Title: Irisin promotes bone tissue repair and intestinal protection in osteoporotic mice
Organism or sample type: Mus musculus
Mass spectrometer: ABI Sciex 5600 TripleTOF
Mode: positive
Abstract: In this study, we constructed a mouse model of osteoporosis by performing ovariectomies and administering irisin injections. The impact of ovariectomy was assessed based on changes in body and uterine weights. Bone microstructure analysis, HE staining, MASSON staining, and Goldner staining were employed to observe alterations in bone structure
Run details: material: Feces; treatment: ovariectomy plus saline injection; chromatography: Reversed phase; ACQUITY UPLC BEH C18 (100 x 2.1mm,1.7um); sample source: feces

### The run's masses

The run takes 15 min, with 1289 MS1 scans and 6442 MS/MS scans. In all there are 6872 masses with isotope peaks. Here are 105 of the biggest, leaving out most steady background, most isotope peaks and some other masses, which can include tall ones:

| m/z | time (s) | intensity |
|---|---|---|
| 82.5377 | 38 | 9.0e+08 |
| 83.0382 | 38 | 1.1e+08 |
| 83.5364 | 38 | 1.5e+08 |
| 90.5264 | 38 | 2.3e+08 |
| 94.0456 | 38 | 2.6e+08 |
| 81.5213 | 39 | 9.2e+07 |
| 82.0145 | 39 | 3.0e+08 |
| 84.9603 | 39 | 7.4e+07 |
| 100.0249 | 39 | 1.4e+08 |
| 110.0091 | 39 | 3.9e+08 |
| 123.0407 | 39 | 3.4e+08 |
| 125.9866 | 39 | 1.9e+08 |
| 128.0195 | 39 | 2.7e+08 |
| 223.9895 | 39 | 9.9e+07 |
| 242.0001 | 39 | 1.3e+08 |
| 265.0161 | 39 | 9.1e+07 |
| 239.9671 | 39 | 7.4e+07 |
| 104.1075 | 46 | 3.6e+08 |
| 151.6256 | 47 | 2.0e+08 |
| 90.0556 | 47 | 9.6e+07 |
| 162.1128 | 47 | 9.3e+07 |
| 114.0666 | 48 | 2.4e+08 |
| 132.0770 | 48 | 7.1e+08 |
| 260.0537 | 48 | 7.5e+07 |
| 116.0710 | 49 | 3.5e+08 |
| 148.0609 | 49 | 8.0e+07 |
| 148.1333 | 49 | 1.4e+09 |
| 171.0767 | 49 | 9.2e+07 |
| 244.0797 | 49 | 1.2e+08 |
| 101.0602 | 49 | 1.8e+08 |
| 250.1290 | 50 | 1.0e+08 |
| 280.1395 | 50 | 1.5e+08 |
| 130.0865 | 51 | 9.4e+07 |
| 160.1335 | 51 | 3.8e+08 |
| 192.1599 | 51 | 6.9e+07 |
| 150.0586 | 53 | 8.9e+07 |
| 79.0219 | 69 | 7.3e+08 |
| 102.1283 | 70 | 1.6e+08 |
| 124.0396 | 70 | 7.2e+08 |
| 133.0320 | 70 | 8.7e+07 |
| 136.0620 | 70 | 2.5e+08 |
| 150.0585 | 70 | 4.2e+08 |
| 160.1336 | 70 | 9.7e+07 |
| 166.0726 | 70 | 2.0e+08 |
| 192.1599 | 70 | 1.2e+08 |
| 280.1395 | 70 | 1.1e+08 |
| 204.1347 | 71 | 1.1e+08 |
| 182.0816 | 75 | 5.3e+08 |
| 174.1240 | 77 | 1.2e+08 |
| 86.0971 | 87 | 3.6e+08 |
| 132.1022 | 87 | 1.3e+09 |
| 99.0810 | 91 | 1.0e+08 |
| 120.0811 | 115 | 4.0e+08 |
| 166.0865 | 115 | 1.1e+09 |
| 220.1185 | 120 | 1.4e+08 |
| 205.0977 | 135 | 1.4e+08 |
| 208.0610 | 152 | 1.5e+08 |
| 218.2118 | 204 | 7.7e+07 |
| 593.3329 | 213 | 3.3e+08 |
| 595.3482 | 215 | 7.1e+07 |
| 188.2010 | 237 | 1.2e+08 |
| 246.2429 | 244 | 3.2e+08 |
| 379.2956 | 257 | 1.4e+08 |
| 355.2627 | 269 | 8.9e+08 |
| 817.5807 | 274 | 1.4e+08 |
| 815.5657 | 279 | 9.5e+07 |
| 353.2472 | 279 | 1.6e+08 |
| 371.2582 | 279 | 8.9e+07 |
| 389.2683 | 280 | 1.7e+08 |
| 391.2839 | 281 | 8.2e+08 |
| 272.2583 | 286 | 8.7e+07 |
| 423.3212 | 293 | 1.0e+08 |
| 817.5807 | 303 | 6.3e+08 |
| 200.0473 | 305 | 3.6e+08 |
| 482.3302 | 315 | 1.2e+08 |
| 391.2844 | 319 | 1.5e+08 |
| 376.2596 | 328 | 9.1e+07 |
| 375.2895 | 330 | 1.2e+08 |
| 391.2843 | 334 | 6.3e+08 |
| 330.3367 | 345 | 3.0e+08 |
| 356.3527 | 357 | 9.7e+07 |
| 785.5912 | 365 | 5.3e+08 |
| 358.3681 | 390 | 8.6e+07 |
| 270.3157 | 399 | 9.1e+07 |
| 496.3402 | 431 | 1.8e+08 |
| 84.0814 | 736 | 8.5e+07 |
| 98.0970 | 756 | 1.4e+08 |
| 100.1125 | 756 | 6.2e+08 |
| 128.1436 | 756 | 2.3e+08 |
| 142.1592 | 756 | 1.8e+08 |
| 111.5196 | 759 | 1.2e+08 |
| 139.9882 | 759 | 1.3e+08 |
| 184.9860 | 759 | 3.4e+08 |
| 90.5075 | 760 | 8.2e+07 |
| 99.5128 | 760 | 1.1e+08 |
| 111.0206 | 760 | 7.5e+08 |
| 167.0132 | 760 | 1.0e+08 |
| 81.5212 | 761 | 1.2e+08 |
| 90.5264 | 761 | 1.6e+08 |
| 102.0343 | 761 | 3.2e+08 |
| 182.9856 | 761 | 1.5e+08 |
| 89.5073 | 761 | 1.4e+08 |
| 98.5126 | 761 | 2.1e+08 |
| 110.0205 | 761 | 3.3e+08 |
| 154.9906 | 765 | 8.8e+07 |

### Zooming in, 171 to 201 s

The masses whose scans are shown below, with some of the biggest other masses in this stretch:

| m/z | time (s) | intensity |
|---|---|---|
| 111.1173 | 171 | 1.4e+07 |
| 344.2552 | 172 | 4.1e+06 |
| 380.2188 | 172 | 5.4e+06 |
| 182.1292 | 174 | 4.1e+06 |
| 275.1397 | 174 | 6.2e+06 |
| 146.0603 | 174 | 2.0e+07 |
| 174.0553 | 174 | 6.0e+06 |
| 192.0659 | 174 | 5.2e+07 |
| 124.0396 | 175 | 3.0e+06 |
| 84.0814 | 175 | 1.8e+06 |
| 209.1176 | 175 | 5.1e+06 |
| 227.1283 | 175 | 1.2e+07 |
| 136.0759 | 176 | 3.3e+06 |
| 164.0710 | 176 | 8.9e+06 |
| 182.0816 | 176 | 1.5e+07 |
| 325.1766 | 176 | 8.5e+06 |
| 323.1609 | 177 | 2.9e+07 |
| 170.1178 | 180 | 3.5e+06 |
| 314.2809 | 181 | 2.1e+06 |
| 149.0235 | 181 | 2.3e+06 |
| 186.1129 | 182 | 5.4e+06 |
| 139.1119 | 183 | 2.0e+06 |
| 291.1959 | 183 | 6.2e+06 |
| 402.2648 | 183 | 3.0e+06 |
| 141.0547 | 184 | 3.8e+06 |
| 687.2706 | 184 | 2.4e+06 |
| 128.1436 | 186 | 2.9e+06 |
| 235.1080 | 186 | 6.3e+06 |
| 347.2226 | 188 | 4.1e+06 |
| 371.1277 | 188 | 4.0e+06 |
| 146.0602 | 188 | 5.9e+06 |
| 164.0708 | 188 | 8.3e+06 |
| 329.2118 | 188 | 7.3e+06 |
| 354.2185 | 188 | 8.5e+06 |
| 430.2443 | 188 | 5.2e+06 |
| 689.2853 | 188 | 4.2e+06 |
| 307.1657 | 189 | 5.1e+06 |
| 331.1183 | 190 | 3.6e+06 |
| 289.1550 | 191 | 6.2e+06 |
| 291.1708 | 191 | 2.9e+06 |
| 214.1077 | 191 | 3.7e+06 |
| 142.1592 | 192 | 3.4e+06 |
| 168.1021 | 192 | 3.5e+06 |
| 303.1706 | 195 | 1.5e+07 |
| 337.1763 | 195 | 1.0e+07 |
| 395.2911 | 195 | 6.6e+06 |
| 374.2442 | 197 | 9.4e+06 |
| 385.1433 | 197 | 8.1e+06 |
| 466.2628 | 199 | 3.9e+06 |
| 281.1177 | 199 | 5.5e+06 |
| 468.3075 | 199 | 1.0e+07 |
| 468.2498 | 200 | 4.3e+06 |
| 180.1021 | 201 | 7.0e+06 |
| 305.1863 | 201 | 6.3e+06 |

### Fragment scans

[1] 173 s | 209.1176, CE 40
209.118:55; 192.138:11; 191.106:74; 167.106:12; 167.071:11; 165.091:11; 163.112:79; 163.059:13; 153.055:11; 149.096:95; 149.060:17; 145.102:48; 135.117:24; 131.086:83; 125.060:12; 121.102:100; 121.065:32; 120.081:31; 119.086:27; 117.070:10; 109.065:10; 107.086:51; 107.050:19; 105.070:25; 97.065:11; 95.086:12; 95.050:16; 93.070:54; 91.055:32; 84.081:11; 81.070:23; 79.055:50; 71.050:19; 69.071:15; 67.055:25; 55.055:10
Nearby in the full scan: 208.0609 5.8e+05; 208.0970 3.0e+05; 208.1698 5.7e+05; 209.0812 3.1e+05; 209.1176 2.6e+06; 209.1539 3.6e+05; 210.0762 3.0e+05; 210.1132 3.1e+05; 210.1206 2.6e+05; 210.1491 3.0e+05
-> Precursor loses CH2O2 to 163.112, C2H4O2 to 149.096, CH2O2 + H2O to 145.102, C2H2O3 to 135.117. Fragments with one fitting formula: 145.102 C11H13+, 135.117 C10H15+, 131.086 C10H11+, 121.102 C9H13+, 121.065 C8H9O+, 119.086 C9H11+, 117.070 C9H9+, 109.065 C7H9O+, 107.086 C8H11+, 107.050 C7H7O+, 105.070 C8H9+, 97.065 C6H9O+, 95.086 C7H11+, 95.050 C6H7O+, 93.070 C7H9+, 91.055 C7H7+, 84.081 C5H10N+, 81.070 C6H9+, 79.055 C6H7+, 71.050 C4H7O+, 69.071 C5H9+, 67.055 C5H7+, 55.055 C4H7+. Often a marker: 91.055 (benzyl or tropylium); isomers are possible.

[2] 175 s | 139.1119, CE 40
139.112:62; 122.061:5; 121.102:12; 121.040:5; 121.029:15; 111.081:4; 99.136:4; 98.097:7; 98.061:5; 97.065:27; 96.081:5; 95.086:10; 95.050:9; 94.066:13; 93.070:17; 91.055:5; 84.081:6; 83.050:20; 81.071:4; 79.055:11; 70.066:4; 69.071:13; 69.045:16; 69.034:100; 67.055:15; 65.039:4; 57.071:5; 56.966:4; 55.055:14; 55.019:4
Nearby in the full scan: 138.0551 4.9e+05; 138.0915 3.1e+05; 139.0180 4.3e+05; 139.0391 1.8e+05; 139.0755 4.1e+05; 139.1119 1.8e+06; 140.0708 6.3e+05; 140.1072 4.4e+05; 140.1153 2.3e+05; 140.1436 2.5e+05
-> Formula C9H14O, ion [M+H]+. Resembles Isophorone (CC1=CC(=O)CC(C)(C)C1) but not peak for peak; possibly an isomer. Belongs to Organic oxygen compounds > Organooxygen compounds.
Peaks:
- 55.055: C4H7+ loss of C5H8O
- 69.034: C4H5O+ loss of C5H10
- 79.055: C6H7+ loss of C3H8O
- 81.071: C6H9+ loss of C3H6O
- 83.050: C5H7O+ loss of C4H8
- 91.055: C7H7+
- 93.070: C7H9+ loss of C2H6O
- 95.086: C7H11+ loss of C2H4O
- 97.065: C6H9O+ loss of C3H6
- 111.081: C7H11O+ loss of C2H4
- 121.102: C9H13+ loss of H2O
- 139.112: precursor

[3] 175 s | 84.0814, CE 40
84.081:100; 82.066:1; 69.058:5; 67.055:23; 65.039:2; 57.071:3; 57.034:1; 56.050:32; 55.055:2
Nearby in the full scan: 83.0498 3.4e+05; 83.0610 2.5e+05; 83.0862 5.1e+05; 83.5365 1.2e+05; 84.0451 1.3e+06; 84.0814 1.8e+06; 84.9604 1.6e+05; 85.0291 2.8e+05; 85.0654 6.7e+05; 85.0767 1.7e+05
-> Likely formula C5H9N ([M+H]+, ion C5H10N+).
Peaks:
- 55.055: C4H7+ loss of CH3N
- 56.050: C3H6N+ loss of C2H4
- 57.071: C4H9+ loss of HCN
- 67.055: C5H7+ loss of NH3
- 84.081: precursor

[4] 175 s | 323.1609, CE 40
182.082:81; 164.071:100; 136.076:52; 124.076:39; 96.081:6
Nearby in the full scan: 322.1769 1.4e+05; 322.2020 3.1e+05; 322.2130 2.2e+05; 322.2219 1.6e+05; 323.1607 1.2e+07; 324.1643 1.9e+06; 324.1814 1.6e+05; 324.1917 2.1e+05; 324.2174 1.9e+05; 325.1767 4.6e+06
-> Tentative composition C16H23N2O5+.
Peaks:
- 96.081: C6H10N+
- 124.076: C7H10NO+
- 136.076: C8H10NO+
- 164.071: C9H10NO2+
- 182.082: C9H12NO3+

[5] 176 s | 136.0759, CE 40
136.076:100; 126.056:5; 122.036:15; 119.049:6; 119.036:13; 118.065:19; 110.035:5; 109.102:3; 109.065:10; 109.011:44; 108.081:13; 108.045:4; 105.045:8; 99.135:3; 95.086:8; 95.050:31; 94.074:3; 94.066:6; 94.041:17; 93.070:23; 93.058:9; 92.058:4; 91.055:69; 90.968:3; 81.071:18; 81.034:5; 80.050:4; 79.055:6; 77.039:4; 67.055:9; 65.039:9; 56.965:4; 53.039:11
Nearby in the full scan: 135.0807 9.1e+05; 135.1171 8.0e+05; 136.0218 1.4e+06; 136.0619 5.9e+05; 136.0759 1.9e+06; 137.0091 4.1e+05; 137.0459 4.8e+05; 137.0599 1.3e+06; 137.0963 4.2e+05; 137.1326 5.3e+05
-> Comes out with scan 4, whose fragments include this mass, so it may be a piece broken off in the ion source. Without that clue: The ion is C8H10NO+.
Peaks:
- 53.039: C4H5+ loss of C4H5NO
- 65.039: C5H5+ loss of C3H5NO
- 67.055: C5H7+ loss of C3H3NO
- 77.039: C6H5+ loss of C2H5NO
- 79.055: C6H7+ loss of C2H3NO
- 80.050: C5H6N+ loss of C3H4O
- 81.034: C5H5O+ loss of C3H5N
- 81.071: C6H9+ loss of C2HNO
- 91.055: C7H7+ loss of CH3NO
- 93.070: C7H9+ loss of HNCO
- 94.041: C6H6O+•
- 94.066: C6H8N+ loss of C2H2O
- 95.050: C6H7O+ loss of C2H3N
- 108.045: C6H6NO+ loss of C2H4
- 108.081: C7H10N+ loss of CO
- 109.065: C7H9O+ loss of HCN
- 118.065: C8H8N+ loss of H2O
- 119.049: C8H7O+ loss of NH3
- 136.076: precursor

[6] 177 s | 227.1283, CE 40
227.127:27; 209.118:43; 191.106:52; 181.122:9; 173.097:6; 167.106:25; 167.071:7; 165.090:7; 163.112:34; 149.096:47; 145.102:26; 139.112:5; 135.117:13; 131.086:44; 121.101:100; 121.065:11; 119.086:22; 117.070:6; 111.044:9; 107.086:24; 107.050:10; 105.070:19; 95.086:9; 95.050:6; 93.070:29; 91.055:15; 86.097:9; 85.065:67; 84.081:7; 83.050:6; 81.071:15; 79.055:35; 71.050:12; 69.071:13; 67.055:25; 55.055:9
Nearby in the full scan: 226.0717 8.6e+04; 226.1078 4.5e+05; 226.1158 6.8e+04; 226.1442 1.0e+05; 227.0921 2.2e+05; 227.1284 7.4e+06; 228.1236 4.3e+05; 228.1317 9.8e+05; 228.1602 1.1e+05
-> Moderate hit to 12-hydroxyjasmonic acid, O=C(O)CC1CCC(=O)C1CC=CCCO; C12H18O4 as [M+H]+. The formula is firmer than the structure. Class: Lipids and lipid-like molecules > Fatty Acyls.
Peaks:
- 79.055: C6H7+
- 81.071: C6H9+
- 83.050: C5H7O+
- 85.065: C5H9O+
- 91.055: C7H7+
- 93.070: C7H9+
- 95.050: C6H7O+
- 105.070: C8H9+
- 107.050: C7H7O+
- 107.086: C8H11+
- 111.044: C6H7O2+
- 117.070: C9H9+
- 119.086: C9H11+
- 121.065: C8H9O+
- 121.101: C9H13+
- 131.086: C10H11+
- 135.117: C10H15+ loss of C2H4O4
- 145.102: C11H13+
- 149.096: C10H13O+ loss of C2H6O3
- 163.112: C11H15O+ loss of CH2O2 + H2O
- 167.071: C9H11O3+ loss of C3H8O
- 167.106: C10H15O2+ loss of C2H4O2
- 173.097: C12H13O+ loss of 3 H2O
- 191.106: C12H15O2+ loss of 2 H2O
- 209.118: C12H17O3+ loss of H2O
- 227.127: precursor

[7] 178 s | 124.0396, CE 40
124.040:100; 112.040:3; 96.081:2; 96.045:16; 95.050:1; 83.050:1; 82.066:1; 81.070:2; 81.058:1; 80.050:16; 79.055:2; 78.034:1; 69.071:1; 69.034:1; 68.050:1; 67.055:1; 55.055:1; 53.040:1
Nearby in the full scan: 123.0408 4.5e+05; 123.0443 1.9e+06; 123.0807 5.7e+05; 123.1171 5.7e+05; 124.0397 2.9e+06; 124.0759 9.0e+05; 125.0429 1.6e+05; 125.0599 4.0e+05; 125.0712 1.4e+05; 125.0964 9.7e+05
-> C6H5NO2, [M+H]+: nicotinic acid or an isomer (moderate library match). C(=O)(O)c1cccnc1 Ambiguous: Isonicotinic acid (O=C(O)c1ccncc1) fits too. (Organoheterocyclic compounds / Pyridines and derivatives).
Peaks:
- 53.040: C4H5+ loss of C2HNO2
- 68.050: C4H6N+ loss of C2O2
- 78.034: C5H4N+ loss of CH2O2
- 80.050: C5H6N+ loss of CO2
- 96.045: C5H6NO+ loss of CO
- 124.040: precursor

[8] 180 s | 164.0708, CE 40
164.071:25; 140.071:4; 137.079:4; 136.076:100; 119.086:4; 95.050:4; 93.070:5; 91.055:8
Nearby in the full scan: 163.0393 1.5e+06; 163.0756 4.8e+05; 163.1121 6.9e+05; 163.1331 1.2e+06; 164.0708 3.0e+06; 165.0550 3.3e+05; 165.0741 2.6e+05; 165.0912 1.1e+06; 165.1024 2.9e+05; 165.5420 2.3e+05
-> Elutes with scan 4, which has this ion among its fragments, so it may be a piece formed before the scan. Without that clue: The ion is C9H10NO2+.
Peaks:
- 91.055: C7H7+ loss of C2H3NO2
- 93.070: C7H9+ loss of C2HNO2
- 95.050: C6H7O+ loss of C3H3NO
- 136.076: C8H10NO+ loss of CO
- 164.071: precursor

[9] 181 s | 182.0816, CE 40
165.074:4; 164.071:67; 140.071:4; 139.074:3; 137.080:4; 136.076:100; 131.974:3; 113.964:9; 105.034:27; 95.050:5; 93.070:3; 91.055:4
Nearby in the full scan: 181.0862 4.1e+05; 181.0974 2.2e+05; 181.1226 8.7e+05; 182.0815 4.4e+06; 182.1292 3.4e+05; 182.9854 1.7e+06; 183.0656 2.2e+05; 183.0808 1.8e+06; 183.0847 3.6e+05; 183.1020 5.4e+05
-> The ion is C9H12NO3+.
Peaks:
- 91.055: C7H7+ loss of C2H5NO3
- 95.050: C6H7O+ loss of C3H5NO2
- 105.034: C7H5O+ loss of C2H7NO2
- 136.076: C8H10NO+ loss of CH2O2
- 164.071: C9H10NO2+ loss of H2O

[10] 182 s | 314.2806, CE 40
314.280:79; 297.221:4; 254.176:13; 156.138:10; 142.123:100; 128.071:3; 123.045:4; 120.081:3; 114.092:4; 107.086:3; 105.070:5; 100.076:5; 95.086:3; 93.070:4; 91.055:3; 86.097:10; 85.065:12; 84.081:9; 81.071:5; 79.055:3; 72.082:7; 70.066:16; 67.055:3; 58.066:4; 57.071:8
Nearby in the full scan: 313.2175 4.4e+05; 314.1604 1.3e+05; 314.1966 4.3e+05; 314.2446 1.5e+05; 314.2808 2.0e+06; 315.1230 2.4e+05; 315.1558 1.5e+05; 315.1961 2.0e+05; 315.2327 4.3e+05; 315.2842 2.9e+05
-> Ranked ion formulas (unconfirmed): C17H36N3O2+ 0.58. The first would be C17H35N3O2 as [M+H]+. If C17H36N3O2+: assigned ions: 156.138 C9H18NO+, 142.123 C8H16NO+, 114.092 C6H12NO+, 105.070 C8H9+, 100.076 C5H10NO+, 93.070 C7H9+, 86.097 C5H12N+, 85.065 C5H9O+, 84.081 C5H10N+, 81.071 C6H9+, 72.082 C4H10N+, 70.066 C4H8N+, 57.071 C4H9+.

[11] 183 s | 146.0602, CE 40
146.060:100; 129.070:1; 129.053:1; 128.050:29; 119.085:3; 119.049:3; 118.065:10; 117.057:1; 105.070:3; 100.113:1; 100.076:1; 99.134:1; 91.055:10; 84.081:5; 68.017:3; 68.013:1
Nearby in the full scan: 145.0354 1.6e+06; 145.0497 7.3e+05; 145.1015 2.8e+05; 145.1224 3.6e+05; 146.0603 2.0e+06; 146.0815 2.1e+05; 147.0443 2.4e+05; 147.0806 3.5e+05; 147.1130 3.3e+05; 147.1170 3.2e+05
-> The ion is C9H8NO+.
Peaks:
- 68.013: C3H2NO+ loss of C6H6
- 91.055: C7H7+ loss of C2HNO
- 118.065: C8H8N+ loss of CO
- 119.049: C8H7O+ loss of HCN
- 128.050: C9H6N+ loss of H2O
- 146.060: precursor

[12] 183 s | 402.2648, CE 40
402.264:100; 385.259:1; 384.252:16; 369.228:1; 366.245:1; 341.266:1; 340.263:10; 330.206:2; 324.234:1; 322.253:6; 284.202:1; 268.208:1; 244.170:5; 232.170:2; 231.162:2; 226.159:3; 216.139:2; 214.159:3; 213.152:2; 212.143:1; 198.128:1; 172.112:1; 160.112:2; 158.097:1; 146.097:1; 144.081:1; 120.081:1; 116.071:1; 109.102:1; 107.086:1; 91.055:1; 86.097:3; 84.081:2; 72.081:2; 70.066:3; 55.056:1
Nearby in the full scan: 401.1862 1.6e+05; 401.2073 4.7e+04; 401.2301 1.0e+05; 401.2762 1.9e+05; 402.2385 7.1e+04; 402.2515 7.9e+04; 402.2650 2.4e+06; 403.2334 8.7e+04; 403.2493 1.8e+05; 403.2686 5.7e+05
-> Tentative composition C24H36NO4+.
Candidates for C24H35NO4 [M+H]+, with the chance of each:
- Aspochalasin M, CC1=CC2C=C(C)C(C)C3C(CC(C)C)NC(=O)C23C(=O)CCC(O)C(=O)CC1, p=0.09
- Aspochalasin D, CC1=CC2C=C(C)C(C)C3C(CC(C)C)N=C(O)C23C(=O)C=CC(O)C(O)CC1, p=0.06
- Aspochalasin J, CC1=CC2C=C(C)C(C)C3C(CC(C)C)NC(=O)C23OC(=O)C=CC(O)CCC1, p=0.05
- not listed, p=0.80
Peaks:
- 70.066: C4H8N+
- 72.081: C4H10N+
- 84.081: C5H10N+
- 86.097: C5H12N+
- 91.055: C7H7+
- 107.086: C8H11+
- 109.102: C8H13+
- 116.071: C5H10NO2+
- 120.081: C8H10N+
- 144.081: C10H10N+
- 146.097: C10H12N+
- 158.097: C11H12N+
- 160.112: C11H14N+
- 172.112: C12H14N+
- 198.128: C14H16N+
- 212.143: C15H18N+
- 213.152: C15H19N+•
- 214.159: C15H20N+
- 216.139: C14H18NO+
- 226.159: C16H20N+
- 232.170: C15H22NO+
- 244.170: C16H22NO+
- 268.208: C19H26N+
- 284.202: C19H26NO+
- 322.253: C23H32N+ loss of CH4O4
- 324.234: C22H30NO+ loss of C2H6O3
- 330.206: C20H28NO3+ loss of C4H8O
- 340.263: C23H34NO+ loss of CH2O3
- 366.245: C24H32NO2+ loss of 2 H2O
- 402.264: precursor

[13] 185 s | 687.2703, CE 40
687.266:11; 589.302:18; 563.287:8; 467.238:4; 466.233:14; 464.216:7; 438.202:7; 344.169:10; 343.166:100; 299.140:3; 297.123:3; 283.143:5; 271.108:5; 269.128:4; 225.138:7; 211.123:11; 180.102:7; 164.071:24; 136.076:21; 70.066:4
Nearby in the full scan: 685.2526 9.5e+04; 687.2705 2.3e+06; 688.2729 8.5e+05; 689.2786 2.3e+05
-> Ranked ion formulas (unconfirmed): C39H41F2N2O5S+ 0.50. The first would be C39H40F2N2O5S as [M+H]+. If C39H41F2N2O5S+: fragment formulas: 269.128 C16H17N2O2+, 180.102 C10H14NO2+, 164.071 C9H10NO2+, 136.076 C8H10NO+.

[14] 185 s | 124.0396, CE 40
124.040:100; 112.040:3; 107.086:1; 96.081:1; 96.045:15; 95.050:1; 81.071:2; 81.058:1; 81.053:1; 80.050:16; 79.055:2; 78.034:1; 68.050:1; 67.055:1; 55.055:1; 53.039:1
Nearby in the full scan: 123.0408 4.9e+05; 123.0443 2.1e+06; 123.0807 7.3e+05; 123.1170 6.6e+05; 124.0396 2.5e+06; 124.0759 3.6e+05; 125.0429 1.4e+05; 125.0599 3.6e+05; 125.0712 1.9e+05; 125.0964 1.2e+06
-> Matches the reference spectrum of nicotinic acid. Formula C6H5NO2, ion [M+H]+, structure O=C(O)c1cccnc1. Ambiguous: Isonicotinic acid (O=C(O)c1ccncc1) fits too. Class: Organoheterocyclic compounds > Pyridines and derivatives.
Peaks:
- 53.039: C4H5+ loss of C2HNO2
- 68.050: C4H6N+ loss of C2O2
- 78.034: C5H4N+ loss of CH2O2
- 80.050: C5H6N+ loss of CO2
- 96.045: C5H6NO+ loss of CO
- 124.040: precursor

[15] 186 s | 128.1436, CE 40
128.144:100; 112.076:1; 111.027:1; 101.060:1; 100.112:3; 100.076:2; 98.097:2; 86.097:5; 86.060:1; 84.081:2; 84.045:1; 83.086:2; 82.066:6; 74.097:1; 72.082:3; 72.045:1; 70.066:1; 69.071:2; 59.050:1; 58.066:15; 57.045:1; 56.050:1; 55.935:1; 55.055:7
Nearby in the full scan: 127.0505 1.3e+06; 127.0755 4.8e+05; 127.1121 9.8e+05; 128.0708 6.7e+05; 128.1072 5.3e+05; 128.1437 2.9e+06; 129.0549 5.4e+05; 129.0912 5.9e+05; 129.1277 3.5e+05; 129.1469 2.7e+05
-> The ion is C8H18N+.
Peaks:
- 55.055: C4H7+ loss of C4H11N
- 56.050: C3H6N+ loss of C5H12
- 58.066: C3H8N+ loss of C5H10
- 69.071: C5H9+ loss of C3H9N
- 70.066: C4H8N+ loss of C4H10
- 72.082: C4H10N+ loss of C4H8
- 74.097: C4H12N+ loss of C4H6
- 83.086: C6H11+ loss of C2H7N
- 84.081: C5H10N+ loss of C3H8
- 86.097: C5H12N+ loss of C3H6
- 98.097: C6H12N+ loss of C2H6
- 100.112: C6H14N+ loss of C2H4
- 128.144: precursor

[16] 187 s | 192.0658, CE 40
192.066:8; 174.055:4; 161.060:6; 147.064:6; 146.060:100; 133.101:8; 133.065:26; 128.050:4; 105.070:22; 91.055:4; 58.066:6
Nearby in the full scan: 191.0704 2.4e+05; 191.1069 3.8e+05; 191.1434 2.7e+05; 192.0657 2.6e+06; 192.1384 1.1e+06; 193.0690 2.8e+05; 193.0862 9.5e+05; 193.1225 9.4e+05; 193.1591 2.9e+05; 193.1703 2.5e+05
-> Likely formula C10H9NO3 ([M+H]+, ion C10H10NO3+).
Candidates for C10H9NO3 [M+H]+, with the chance of each:
- 5-hydroxyindole-3-acetic acid, O=C(O)Cc1c[nH]c2ccc(O)cc12, p=0.41
- (2-oxo-2,3-dihydro-1H-indol-3-yl)acetic acid, O=C(O)CC1C(O)=Nc2ccccc21, p=0.12
- not listed, p=0.47
Peaks:
- 105.070: C8H9+ loss of C2HNO3
- 128.050: C9H6N+ loss of CH2O2 + H2O
- 133.065: C9H9O+ loss of CHNO2
- 146.060: C9H8NO+ loss of CH2O2
- 192.066: precursor

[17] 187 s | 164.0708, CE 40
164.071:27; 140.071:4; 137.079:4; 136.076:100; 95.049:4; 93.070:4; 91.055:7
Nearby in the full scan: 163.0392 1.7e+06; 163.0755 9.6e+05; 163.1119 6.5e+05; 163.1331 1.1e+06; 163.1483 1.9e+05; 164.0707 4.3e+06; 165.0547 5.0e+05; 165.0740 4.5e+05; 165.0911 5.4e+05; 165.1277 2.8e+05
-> The ion is C9H10NO2+.
Peaks:
- 91.055: C7H7+ loss of C2H3NO2
- 93.070: C7H9+ loss of C2HNO2
- 136.076: C8H10NO+ loss of CO
- 164.071: precursor

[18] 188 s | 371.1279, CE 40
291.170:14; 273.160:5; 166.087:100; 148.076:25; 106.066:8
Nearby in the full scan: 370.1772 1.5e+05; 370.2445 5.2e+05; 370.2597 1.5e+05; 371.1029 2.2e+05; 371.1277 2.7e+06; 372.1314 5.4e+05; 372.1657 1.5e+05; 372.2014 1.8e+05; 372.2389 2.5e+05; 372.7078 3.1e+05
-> Ranked ion formulas (unconfirmed): C16H23N2O6S+ 0.50. The first would be C16H22N2O6S as [M+H]+. If C16H23N2O6S+: fragment formulas: 291.170 C16H23N2O3+, 273.160 C16H21N2O2+, 166.087 C9H12NO2+, 148.076 C9H10NO+, 106.066 C7H8N+.

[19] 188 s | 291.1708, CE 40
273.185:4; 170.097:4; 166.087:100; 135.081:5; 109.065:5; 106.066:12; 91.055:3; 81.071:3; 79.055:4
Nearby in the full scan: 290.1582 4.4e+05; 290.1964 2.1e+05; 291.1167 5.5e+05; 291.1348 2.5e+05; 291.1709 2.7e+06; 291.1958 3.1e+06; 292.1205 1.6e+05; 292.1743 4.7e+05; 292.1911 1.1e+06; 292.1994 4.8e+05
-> Ranked ion formulas (unconfirmed): C16H23N2O3+ 0.78. The first would be C16H22N2O3 as [M+H]+. If C16H23N2O3+: assigned product ions: 166.087 C9H12NO2+, 135.081 C9H11O+, 109.065 C7H9O+, 106.066 C7H8N+, 79.055 C6H7+. The spectrum may be mixed.

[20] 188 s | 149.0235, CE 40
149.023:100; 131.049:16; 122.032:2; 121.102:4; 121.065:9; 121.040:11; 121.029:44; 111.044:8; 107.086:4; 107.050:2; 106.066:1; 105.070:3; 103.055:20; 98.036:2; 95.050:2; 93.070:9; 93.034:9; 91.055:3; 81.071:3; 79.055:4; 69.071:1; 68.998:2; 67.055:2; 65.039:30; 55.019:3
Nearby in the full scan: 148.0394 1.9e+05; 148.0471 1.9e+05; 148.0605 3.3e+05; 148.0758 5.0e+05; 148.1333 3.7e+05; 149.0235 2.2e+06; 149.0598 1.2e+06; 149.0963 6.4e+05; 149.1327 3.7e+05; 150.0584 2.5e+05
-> The ion is C8H5O3+. May be an in-source fragment.
Peaks:
- 65.039: C5H5+ loss of C3O3
- 68.998: C3HO2+ loss of C5H4O
- 93.034: C6H5O+ loss of C2O2
- 121.029: C7H5O2+ loss of CO
- 149.023: precursor

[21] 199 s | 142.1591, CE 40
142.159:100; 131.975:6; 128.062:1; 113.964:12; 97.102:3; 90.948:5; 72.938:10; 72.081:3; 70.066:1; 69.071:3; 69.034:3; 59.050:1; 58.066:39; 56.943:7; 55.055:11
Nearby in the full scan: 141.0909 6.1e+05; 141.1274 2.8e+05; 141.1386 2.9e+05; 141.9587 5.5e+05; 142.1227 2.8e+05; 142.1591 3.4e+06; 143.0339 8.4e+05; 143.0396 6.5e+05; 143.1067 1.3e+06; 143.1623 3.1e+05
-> The ion is C9H20N+.
Peaks:
- 55.055: C4H7+ loss of C5H13N
- 58.066: C3H8N+ loss of C6H12
- 69.071: C5H9+ loss of C4H11N
- 72.081: C4H10N+ loss of C5H10
- 97.102: C7H13+ loss of C2H7N
- 142.159: precursor

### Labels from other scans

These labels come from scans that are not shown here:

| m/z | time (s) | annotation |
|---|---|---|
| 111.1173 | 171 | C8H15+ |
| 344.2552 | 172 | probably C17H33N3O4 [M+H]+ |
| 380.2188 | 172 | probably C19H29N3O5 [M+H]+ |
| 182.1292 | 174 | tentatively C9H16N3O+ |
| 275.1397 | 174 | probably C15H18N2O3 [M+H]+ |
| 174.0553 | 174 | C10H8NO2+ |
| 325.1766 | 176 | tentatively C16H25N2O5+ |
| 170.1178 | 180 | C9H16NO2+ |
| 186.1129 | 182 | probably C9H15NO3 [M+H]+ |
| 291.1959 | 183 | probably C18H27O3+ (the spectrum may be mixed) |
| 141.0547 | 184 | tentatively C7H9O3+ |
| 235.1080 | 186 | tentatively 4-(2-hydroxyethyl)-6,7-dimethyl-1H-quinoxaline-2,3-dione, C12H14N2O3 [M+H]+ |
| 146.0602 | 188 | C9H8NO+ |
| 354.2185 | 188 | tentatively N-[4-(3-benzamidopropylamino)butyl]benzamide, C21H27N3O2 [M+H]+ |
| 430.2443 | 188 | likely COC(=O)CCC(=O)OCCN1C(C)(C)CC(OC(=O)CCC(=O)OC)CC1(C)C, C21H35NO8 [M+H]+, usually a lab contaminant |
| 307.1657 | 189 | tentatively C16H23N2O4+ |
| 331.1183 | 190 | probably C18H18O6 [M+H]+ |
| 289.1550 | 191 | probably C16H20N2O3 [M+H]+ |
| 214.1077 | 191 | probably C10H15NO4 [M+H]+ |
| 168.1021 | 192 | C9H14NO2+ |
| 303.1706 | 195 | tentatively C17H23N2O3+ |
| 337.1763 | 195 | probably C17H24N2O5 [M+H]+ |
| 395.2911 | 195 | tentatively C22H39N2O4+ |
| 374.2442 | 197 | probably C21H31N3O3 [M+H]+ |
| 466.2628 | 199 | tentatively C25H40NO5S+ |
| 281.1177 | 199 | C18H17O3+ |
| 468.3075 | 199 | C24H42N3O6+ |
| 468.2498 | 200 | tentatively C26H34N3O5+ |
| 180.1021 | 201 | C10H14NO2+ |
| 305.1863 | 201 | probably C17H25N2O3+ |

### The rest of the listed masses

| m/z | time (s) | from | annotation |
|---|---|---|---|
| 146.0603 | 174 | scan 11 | C9H8NO+ |
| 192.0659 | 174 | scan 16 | probably C10H9NO3 [M+H]+ |
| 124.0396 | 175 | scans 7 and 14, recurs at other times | putatively nicotinic acid or an isomer, C6H5NO2 [M+H]+ (perhaps background, or a peak's tail) |
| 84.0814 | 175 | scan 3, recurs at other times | probably C5H9N [M+H]+ (perhaps background, or a peak's tail) |
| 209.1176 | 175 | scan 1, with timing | probably [M+H-H2O]+ of the molecule that gives 227.1283 (tentatively 12-hydroxyjasmonic acid or an isomer) |
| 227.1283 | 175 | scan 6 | tentatively 12-hydroxyjasmonic acid or an isomer, C12H18O4 [M+H]+ |
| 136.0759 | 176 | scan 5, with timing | C8H10NO+, probably an in-source fragment of the molecule that gives 323.1609 (tentatively C16H23N2O5+) |
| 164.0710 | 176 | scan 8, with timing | C9H10NO2+, probably an in-source fragment of the molecule that gives 323.1609 (tentatively C16H23N2O5+) |
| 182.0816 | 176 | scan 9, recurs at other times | C9H12NO3+ (perhaps background, or a peak's tail) |
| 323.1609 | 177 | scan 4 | tentatively C16H23N2O5+ |
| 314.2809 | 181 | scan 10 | no label |
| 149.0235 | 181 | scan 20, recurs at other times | C8H5O3+ (perhaps background, or a peak's tail) |
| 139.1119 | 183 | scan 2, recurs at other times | tentatively Isophorone or an isomer, C9H14O [M+H]+ (perhaps background, or a peak's tail) |
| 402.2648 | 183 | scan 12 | tentatively C24H36NO4+ |
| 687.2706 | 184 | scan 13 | no label |
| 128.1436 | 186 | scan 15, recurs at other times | C8H18N+ (perhaps background, or a peak's tail) |
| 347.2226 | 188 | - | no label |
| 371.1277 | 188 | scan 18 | no label |
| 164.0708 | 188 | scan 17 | C9H10NO2+ |
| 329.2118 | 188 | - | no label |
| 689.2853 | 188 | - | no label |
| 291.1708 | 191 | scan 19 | no label |
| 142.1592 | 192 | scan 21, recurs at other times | C9H20N+ (perhaps background, or a peak's tail) |
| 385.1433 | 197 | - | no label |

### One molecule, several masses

- At 175 s, 2 masses probably come from one molecule, tentatively 12-hydroxyjasmonic acid or an isomer (C12H18O4): 227.1283 [M+H]+ and 209.1176 [M+H-H2O]+.